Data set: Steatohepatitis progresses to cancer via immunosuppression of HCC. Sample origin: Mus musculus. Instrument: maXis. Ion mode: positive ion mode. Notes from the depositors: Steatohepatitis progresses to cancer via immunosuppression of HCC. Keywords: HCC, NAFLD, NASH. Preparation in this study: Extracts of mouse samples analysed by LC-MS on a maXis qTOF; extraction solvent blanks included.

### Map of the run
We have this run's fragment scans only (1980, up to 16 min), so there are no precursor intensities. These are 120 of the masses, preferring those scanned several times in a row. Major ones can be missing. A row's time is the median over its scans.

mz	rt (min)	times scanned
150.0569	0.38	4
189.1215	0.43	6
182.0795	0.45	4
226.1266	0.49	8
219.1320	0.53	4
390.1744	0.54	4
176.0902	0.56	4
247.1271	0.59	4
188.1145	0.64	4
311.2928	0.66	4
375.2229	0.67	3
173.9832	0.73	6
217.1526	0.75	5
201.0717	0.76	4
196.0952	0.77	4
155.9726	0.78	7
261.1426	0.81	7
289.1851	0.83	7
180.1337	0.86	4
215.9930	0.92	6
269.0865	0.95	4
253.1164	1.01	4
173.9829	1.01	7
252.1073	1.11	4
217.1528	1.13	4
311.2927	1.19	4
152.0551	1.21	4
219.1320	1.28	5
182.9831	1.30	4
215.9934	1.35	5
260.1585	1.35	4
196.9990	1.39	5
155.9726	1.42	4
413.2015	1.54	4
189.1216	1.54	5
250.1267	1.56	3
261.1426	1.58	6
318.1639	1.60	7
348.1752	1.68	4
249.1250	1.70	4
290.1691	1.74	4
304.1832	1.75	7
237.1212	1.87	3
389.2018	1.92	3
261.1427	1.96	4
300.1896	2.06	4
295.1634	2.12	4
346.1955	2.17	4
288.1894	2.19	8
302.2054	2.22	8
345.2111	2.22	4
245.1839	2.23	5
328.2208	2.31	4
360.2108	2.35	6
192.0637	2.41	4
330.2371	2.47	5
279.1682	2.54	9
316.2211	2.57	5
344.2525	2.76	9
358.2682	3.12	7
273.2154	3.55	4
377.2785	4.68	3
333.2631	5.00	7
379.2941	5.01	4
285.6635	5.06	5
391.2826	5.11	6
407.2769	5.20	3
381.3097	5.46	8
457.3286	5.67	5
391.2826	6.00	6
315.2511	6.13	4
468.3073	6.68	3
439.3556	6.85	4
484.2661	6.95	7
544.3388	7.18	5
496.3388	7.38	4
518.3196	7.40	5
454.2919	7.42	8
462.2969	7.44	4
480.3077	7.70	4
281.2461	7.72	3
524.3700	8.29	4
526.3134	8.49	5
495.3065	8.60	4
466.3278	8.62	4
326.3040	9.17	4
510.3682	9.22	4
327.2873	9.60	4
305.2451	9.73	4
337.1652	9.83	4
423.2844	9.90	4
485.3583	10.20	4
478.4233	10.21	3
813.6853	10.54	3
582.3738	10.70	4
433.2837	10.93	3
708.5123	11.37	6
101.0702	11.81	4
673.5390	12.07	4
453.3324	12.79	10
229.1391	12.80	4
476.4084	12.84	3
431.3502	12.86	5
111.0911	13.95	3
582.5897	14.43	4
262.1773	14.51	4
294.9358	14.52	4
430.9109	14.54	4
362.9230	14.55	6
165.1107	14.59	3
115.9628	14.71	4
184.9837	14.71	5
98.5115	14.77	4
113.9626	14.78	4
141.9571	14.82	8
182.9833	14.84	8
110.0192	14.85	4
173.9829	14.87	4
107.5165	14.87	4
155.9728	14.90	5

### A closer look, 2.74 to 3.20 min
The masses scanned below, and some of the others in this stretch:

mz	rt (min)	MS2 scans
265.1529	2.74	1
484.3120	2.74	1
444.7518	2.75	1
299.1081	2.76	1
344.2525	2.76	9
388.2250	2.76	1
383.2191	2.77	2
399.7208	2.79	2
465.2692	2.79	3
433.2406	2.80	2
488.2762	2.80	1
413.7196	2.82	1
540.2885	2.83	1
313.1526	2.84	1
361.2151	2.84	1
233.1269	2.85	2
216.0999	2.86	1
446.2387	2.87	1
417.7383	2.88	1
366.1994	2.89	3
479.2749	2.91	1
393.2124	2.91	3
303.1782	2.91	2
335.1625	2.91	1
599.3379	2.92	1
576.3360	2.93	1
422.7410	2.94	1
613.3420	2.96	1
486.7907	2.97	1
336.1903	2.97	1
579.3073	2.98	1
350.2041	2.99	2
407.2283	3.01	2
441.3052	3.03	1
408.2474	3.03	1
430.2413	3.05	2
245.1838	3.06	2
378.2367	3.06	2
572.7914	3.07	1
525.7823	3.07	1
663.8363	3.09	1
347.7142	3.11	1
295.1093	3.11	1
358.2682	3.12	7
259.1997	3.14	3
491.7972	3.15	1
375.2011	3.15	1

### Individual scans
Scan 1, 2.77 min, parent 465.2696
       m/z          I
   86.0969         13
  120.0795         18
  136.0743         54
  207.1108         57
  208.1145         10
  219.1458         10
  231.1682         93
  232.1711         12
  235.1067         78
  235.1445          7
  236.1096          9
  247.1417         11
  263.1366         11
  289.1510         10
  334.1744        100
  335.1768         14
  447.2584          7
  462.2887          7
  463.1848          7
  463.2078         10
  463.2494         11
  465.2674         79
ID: C23H37N4O6+; most likely C23H36N4O6 as [M+H]+. No structure assigned. Confidence 0.97.
Assigned peaks:
86.0969: C5H12N+
120.0795: C8H10N+
136.0743: C8H10NO+
207.1108: C11H15N2O2+
231.1682: C11H23N2O3+
235.1067: C12H15N2O3+
247.1417: C14H19N2O2+
263.1366: C14H19N2O3+
447.2584: C23H35N4O5+ loss of H2O
465.2674: precursor

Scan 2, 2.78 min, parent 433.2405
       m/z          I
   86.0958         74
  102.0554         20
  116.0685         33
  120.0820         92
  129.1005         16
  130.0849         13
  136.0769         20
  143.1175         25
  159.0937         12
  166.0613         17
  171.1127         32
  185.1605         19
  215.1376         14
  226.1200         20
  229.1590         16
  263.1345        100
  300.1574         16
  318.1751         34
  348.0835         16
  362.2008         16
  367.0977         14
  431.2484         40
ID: Best ion formula, uncertain: C22H33N4O5+. This spectrum alone may not be enough to confirm it. Confidence 0.63.
Assigned peaks:
86.0958: C5H12N+
102.0554: C4H8NO2+
129.1005: C6H13N2O+
130.0849: C6H12NO2+
143.1175: C7H15N2O+
171.1127: C8H15N2O2+
215.1376: C10H19N2O3+
226.1200: C15H16NO+
229.1590: C16H21O+
300.1574: C18H22NO3+ loss of C4H11N3O2
362.2008: C19H28N3O4+ loss of C3H5NO

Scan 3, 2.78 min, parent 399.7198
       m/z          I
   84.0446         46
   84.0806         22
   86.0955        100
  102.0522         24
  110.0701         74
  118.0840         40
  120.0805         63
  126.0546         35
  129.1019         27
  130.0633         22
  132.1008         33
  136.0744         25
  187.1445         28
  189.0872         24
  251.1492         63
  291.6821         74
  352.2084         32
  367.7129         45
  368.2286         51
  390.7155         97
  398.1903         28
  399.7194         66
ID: Fragments with one fitting formula: 120.0805 C8H10N+, 118.0840 C5H12NO2+, 86.0955 C5H12N+, 84.0806 C5H10N+, 84.0446 C4H6NO+. Possible markers: 120.0805 (phenylalanine immonium), 86.0955 (leucine or isoleucine immonium), 84.0806 (lysine or pipecolate immonium).

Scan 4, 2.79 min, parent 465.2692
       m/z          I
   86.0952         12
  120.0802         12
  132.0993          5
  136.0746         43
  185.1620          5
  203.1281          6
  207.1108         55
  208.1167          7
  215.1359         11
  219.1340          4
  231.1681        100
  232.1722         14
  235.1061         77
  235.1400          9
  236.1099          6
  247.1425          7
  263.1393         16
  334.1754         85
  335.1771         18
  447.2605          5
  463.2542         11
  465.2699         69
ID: C23H37N4O6+; most likely C23H36N4O6 as [M+H]+. No structure assigned. Confidence 0.98.
Assigned peaks:
86.0952: C5H12N+
120.0802: C8H10N+
136.0746: C8H10NO+
185.1620: C10H21N2O+
207.1108: C11H15N2O2+
215.1359: C10H19N2O3+
231.1681: C11H23N2O3+
235.1061: C12H15N2O3+
247.1425: C14H19N2O2+
263.1393: C14H19N2O3+
447.2605: C23H35N4O5+ loss of H2O
465.2699: precursor

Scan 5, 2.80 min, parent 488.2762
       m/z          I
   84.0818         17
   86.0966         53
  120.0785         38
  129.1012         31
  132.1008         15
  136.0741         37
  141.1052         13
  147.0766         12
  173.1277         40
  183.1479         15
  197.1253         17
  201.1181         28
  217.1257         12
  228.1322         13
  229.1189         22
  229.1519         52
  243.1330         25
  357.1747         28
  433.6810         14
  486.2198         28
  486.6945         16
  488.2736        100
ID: Fragments with one fitting formula: 86.0966 C5H12N+, 84.0818 C5H10N+. Possible markers: 86.0966 (leucine or isoleucine immonium), 84.0818 (lysine or pipecolate immonium).

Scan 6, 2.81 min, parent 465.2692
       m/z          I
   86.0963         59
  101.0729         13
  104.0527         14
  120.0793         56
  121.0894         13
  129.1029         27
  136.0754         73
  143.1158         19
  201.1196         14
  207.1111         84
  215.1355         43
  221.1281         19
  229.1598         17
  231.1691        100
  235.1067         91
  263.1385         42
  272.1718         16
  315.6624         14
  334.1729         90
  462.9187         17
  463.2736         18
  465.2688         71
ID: C23H37N4O6+; most likely C23H36N4O6 as [M+H]+. No structure assigned. Confidence 0.93.
Assigned peaks:
86.0963: C5H12N+
120.0793: C8H10N+
129.1029: C6H13N2O+
136.0754: C8H10NO+
143.1158: C7H15N2O+
207.1111: C11H15N2O2+
215.1355: C10H19N2O3+
221.1281: C12H17N2O2+
231.1691: C11H23N2O3+
235.1067: C12H15N2O3+
263.1385: C14H19N2O3+
272.1718: C16H22N3O+ loss of C7H15NO5
334.1729: C17H24N3O4+ loss of C6H13NO2
465.2688: precursor

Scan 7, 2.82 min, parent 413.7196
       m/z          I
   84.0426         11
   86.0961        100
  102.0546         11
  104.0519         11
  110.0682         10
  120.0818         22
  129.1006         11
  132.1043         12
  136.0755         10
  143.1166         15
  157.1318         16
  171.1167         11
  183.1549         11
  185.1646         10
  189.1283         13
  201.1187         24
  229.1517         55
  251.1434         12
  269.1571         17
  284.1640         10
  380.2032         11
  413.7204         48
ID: Fragments with one fitting formula: 102.0546 C4H8NO2+, 86.0961 C5H12N+. Possible markers: 86.0961 (leucine or isoleucine immonium).

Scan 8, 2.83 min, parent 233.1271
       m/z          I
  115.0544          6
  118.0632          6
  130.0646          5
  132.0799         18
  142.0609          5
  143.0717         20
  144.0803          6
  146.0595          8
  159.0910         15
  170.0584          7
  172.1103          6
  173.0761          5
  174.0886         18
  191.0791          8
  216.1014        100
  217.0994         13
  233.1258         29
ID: Tentative: Tryptophan ethyl ester (C13H16N2O2, [M+H]+), CCOC(=O)C(N)Cc1c[nH]c2ccccc12, or a close isomer.
Assigned peaks:
118.0632: C8H8N+ loss of C5H9NO2
130.0646: C9H8N+ loss of C4H9NO2
132.0799: C9H10N+ loss of C4H7NO2
144.0803: C10H10N+ loss of C3H7NO2
146.0595: C9H8NO+ loss of C4H9NO
159.0910: C10H11N2+ loss of C3H6O2
170.0584: C11H8NO+
172.1103: C12H14N+ loss of CH3NO2
174.0886: C11H12NO+ loss of C2H5NO
216.1014: C13H14NO2+ loss of NH3
233.1258: precursor

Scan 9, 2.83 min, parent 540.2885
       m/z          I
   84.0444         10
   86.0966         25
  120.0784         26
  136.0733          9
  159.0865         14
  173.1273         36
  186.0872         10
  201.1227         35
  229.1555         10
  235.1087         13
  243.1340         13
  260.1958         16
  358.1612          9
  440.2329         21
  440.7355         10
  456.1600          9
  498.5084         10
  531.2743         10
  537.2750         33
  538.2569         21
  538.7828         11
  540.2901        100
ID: Fragments with one fitting formula: 86.0966 C5H12N+, 84.0444 C4H6NO+. Possible markers: 86.0966 (leucine or isoleucine immonium), 84.0444 (glutamate or glutamine fragment).

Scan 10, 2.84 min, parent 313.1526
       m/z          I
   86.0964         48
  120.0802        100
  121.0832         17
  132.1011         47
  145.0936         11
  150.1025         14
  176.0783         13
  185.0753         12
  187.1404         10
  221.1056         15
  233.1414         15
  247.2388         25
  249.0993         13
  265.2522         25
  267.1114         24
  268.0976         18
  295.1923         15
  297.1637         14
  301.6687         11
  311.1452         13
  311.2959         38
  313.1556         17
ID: C18H21N2O3+; most likely C18H20N2O3 as [M+H]+. No structure assigned. Confidence 0.86.
Structure candidates for C18H20N2O3 [M+H]+, most likely first:
Phe-Phe, NC(Cc1ccccc1)C(=O)NC(Cc1ccccc1)C(=O)O: 0.35
Cc1ccc(NC(=O)NC(Cc2ccccc2)C(=O)O)cc1C: 0.04
other: 0.61
Assigned peaks:
86.0964: C5H12N+
120.0802: C8H10N+ loss of C10H11NO3
132.1011: C6H14NO2+ loss of C12H7NO
221.1056: C15H13N2+ loss of C3H8O3
249.0993: C16H13N2O+
267.1114: C16H15N2O2+ loss of C2H6O
268.0976: C16H14NO3+ loss of C2H7N
313.1556: precursor

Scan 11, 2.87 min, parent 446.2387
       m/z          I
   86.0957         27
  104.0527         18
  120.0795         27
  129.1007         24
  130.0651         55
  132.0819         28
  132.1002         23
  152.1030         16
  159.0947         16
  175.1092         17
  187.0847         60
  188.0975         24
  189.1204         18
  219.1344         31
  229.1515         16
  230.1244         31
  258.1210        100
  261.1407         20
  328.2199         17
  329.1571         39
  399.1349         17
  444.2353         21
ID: Fragments with one fitting formula: 86.0957 C5H12N+. Possible markers: 86.0957 (leucine or isoleucine immonium).

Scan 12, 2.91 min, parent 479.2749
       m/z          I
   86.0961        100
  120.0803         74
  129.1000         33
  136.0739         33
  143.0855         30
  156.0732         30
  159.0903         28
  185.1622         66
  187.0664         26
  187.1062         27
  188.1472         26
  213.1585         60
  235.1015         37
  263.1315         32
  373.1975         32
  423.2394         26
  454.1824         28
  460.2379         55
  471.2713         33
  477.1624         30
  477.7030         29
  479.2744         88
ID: Fragments with one fitting formula: 86.0961 C5H12N+. Possible markers: 86.0961 (leucine or isoleucine immonium).

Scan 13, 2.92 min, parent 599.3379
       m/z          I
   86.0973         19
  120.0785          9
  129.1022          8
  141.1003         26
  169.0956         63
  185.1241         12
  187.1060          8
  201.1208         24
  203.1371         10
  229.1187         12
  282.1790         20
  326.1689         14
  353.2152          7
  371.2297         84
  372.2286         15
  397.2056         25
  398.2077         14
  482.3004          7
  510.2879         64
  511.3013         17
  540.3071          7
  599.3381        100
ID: C27H47N6O9+; most likely C27H46N6O9 as [M+H]+. No structure assigned. Confidence 0.91. Class: Polypeptides.
Assigned peaks:
86.0973: C5H12N+
120.0785: C8H10N+
129.1022: C6H13N2O+
141.1003: C7H13N2O+
169.0956: C8H13N2O2+
187.1060: C8H15N2O3+
201.1208: C9H17N2O3+
203.1371: C9H19N2O3+
282.1790: C14H24N3O3+
326.1689: C15H24N3O5+
398.2077: C15H32N3O9+
482.3004: C21H44N3O9+ loss of C6H3N3
510.2879: C24H40N5O7+ loss of C3H7NO2
599.3381: precursor

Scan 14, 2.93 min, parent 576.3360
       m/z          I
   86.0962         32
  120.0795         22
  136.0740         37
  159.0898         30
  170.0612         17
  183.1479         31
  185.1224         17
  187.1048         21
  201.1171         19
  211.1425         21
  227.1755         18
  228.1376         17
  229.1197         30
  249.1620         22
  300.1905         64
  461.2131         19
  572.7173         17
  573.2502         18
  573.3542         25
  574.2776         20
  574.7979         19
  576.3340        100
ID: Best ion formula, uncertain: C29H46N5O7+. This spectrum alone may not be enough to confirm it. Confidence 0.56.
Assigned peaks:
86.0962: C5H12N+
120.0795: C8H10N+
136.0740: C8H10NO+
159.0898: C10H11N2+
183.1479: C10H19N2O+
211.1425: C11H19N2O2+
228.1376: C15H18NO+
229.1197: C15H17O2+
249.1620: C19H21+
576.3340: precursor

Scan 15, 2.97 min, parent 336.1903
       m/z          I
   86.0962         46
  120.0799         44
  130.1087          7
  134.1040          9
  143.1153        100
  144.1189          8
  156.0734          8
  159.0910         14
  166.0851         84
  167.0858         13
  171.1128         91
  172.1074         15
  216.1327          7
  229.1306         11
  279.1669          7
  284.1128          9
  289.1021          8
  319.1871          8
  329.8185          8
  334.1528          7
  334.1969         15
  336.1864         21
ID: C17H26N3O4+; most likely C17H25N3O4 as [M+H]+. No structure assigned. Confidence 0.95.
Structure candidates for C17H25N3O4 [M+H]+, most likely first:
Gly-Leu-Phe, CC(C)CC(NC(=O)CN)C(=O)NC(Cc1ccccc1)C(=O)O: 0.30
Gly-Ile-Phe, CCC(C)C(NC(=O)CN)C(=O)NC(Cc1ccccc1)C(=O)O: 0.07
other: 0.63
Assigned peaks:
86.0962: C5H12N+
120.0799: C8H10N+
143.1153: C7H15N2O+ loss of C10H11NO3
159.0910: C10H11N2+ loss of C7H15NO4
166.0851: C9H12NO2+ loss of C8H14N2O2
171.1128: C8H15N2O2+ loss of C9H11NO2
172.1074: C7H14N3O2+ loss of C10H12O2
216.1327: C9H18N3O3+ loss of C8H8O
229.1306: C14H17N2O+ loss of C3H9NO3
279.1669: C15H23N2O3+ loss of C2H3NO
336.1864: precursor

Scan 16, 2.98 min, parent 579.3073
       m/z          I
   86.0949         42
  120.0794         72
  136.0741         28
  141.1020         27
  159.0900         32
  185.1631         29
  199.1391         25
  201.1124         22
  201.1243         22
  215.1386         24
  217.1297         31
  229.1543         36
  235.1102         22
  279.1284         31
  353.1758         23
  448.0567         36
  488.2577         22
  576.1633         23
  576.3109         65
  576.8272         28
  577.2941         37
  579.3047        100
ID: Fragments with one fitting formula: 86.0949 C5H12N+. Possible markers: 86.0949 (leucine or isoleucine immonium).

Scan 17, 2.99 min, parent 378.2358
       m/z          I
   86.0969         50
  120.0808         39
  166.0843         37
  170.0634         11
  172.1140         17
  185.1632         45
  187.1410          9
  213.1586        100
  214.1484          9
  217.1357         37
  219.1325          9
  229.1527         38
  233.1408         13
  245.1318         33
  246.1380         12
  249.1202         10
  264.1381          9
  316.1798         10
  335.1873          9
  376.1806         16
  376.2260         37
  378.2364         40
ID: C20H32N3O4+; most likely C20H31N3O4 as [M+H]+. No structure assigned. Confidence 0.92. Class: Polypeptides.
Structure candidates for C20H31N3O4 [M+H]+, most likely first:
Leu-Val-Phe, CC(C)CC(N)C(=O)NC(C(=O)NC(Cc1ccccc1)C(=O)O)C(C)C: 0.15
Ile-Val-Phe, CCC(C)C(N)C(=O)NC(C(=O)NC(Cc1ccccc1)C(=O)O)C(C)C: 0.08
Val-Ile-Phe, CCC(C)C(NC(=O)C(N)C(C)C)C(=O)NC(Cc1ccccc1)C(=O)O: 0.05
Val-Leu-Phe, CC(C)CC(NC(=O)C(N)C(C)C)C(=O)NC(Cc1ccccc1)C(=O)O: 0.04
other: 0.68
Assigned peaks:
86.0969: C5H12N+
120.0808: C8H10N+
166.0843: C9H12NO2+
185.1632: C10H21N2O+ loss of C10H11NO3
187.1410: C9H19N2O2+ loss of C11H13NO2
213.1586: C11H21N2O2+ loss of C9H11NO2
219.1325: C9H19N2O4+ loss of C11H13N
229.1527: C11H21N2O3+ loss of C9H11NO
245.1318: C19H17+
249.1202: C13H17N2O3+ loss of C7H15NO
264.1381: C18H18NO+
378.2364: precursor

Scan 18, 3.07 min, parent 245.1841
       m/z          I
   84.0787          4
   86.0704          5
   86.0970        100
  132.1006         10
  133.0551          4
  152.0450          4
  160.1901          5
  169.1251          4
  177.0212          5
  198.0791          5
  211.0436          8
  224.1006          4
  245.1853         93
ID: C12H25N2O3+; most likely C12H24N2O3 as [M+H]+. No structure assigned. Confidence 0.95. Class: Carboxylic acids and derivatives.
Structure candidates for C12H24N2O3 [M+H]+, most likely first:
Leucylleucine, CC(C)CC(N)C(=O)NC(CC(C)C)C(=O)O: 0.22
H-Leu-Ile-OH, CCC(C)C(NC(=O)C(N)CC(C)C)C(=O)O: 0.05
other: 0.73
Assigned peaks:
84.0787: C5H10N+ loss of C7H15NO3
86.0970: C5H12N+ loss of C7H13NO3
132.1006: C6H14NO2+ loss of C6H11NO
245.1853: precursor

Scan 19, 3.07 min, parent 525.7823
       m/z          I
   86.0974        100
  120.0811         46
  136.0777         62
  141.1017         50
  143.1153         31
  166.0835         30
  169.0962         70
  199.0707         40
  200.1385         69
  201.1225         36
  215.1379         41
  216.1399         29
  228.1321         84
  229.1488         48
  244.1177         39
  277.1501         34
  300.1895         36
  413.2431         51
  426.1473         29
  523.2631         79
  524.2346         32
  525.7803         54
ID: Fragments with one fitting formula: 86.0974 C5H12N+. Possible markers: 86.0974 (leucine or isoleucine immonium).

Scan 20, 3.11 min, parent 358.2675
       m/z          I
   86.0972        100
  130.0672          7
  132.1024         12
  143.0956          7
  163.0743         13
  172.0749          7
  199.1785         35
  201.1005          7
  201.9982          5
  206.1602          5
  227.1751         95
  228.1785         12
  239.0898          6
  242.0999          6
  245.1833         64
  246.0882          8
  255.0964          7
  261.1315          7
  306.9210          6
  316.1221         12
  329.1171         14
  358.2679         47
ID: C18H36N3O4+; most likely C18H35N3O4 as [M+H]+. No structure assigned. Confidence 0.93.
Structure candidates for C18H35N3O4 [M+H]+, most likely first:
Leu-leu-leu, CC(C)CC(N)C(=O)NC(CC(C)C)C(=O)NC(CC(C)C)C(=O)O: 0.14
Ile-Ile-Ile, CCC(C)C(N)C(=O)NC(C(=O)NC(C(=O)O)C(C)CC)C(C)CC: 0.04
Ile-Leu-Leu, CCC(C)C(N)C(=O)NC(CC(C)C)C(=O)NC(CC(C)C)C(=O)O: 0.03
Leu-Ile-Leu, CCC(C)C(NC(=O)C(N)CC(C)C)C(=O)NC(CC(C)C)C(=O)O: 0.03
other: 0.76
Assigned peaks:
86.0972: C5H12N+
132.1024: C6H14NO2+
163.0743: C10H11O2+
172.0749: C11H10NO+
199.1785: C11H23N2O+ loss of C7H13NO3
227.1751: C12H23N2O2+ loss of C6H13NO2
245.1833: C12H25N2O3+ loss of C6H11NO
358.2679: precursor

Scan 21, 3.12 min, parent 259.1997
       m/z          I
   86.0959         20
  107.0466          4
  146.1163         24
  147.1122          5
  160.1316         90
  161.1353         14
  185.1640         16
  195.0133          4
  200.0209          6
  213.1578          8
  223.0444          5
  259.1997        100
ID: C13H27N2O3+; most likely C13H26N2O3 as [M+H]+. No structure assigned. Confidence 0.95.
Assigned peaks:
86.0959: C5H12N+ loss of C8H15NO3
107.0466: C7H7O+
146.1163: C7H16NO2+ loss of C6H11NO
147.1122: C6H15N2O2+ loss of C7H12O
160.1316: C8H18NO2+ loss of C5H9NO
185.1640: C10H21N2O+ loss of C3H6O2
213.1578: C11H21N2O2+ loss of C2H6O
259.1997: precursor

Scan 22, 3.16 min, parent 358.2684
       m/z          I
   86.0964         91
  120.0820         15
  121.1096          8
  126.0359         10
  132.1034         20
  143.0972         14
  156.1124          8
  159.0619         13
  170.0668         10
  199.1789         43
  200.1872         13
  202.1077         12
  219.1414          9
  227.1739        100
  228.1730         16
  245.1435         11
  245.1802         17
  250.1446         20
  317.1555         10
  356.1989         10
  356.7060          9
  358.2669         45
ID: C18H36N3O4+; most likely C18H35N3O4 as [M+H]+. No structure assigned. Confidence 0.92.
Structure candidates for C18H35N3O4 [M+H]+, most likely first:
Leu-leu-leu, CC(C)CC(N)C(=O)NC(CC(C)C)C(=O)NC(CC(C)C)C(=O)O: 0.14
Ile-Ile-Ile, CCC(C)C(N)C(=O)NC(C(=O)NC(C(=O)O)C(C)CC)C(C)CC: 0.04
Ile-Leu-Leu, CCC(C)C(N)C(=O)NC(CC(C)C)C(=O)NC(CC(C)C)C(=O)O: 0.03
Leu-Ile-Leu, CCC(C)C(NC(=O)C(N)CC(C)C)C(=O)NC(CC(C)C)C(=O)O: 0.03
other: 0.76
Assigned peaks:
86.0964: C5H12N+
156.1124: C7H14N3O+
199.1789: C11H23N2O+ loss of C7H13NO3
202.1077: C9H16NO4+ loss of C9H20N2
227.1739: C12H23N2O2+ loss of C6H13NO2
228.1730: C16H22N+
358.2669: precursor

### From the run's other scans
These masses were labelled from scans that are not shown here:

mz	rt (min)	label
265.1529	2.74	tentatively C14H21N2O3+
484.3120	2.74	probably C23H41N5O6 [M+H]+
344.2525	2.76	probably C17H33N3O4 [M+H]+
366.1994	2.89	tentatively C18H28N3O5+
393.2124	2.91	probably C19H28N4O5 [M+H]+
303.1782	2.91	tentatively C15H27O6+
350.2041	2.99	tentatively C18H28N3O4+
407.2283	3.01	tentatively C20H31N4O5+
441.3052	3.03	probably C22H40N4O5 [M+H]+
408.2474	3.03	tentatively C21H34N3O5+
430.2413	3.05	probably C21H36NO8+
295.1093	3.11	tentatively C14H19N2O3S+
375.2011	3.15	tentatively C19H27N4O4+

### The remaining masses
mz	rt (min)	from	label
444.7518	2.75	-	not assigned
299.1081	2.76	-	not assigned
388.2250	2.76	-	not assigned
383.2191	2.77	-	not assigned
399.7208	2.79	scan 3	not assigned
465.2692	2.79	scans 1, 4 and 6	probably C23H36N4O6 [M+H]+
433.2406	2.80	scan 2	tentatively C22H33N4O5+
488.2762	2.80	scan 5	not assigned
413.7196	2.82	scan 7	not assigned
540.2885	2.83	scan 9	not assigned
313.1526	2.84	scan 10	probably C18H20N2O3 [M+H]+
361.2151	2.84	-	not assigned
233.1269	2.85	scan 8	tentatively Tryptophan ethyl ester or an isomer, C13H16N2O2 [M+H]+
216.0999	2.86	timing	probably [M+H-NH3]+ of the molecule that gives 233.1269 (tentatively Tryptophan ethyl ester or an isomer)
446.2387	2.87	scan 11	not assigned
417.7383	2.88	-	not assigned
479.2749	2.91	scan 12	not assigned
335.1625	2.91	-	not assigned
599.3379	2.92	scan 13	probably C27H46N6O9 [M+H]+
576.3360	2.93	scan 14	tentatively C29H46N5O7+
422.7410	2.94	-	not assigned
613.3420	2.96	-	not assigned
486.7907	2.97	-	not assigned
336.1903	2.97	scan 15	probably C17H25N3O4 [M+H]+
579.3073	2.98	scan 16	not assigned
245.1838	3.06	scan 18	probably C12H24N2O3 [M+H]+
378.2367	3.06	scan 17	probably C20H31N3O4 [M+H]+
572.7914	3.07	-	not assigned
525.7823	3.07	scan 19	not assigned
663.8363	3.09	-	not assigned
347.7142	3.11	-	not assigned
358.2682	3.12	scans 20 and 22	probably C18H35N3O4 [M+H]+
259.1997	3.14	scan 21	probably C13H26N2O3 [M+H]+
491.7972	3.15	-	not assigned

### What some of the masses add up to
- At 2.85 min, 2 masses probably come from one molecule, tentatively Tryptophan ethyl ester or an isomer (C13H16N2O2): 233.1269 [M+H]+ and 216.0999 [M+H-NH3]+.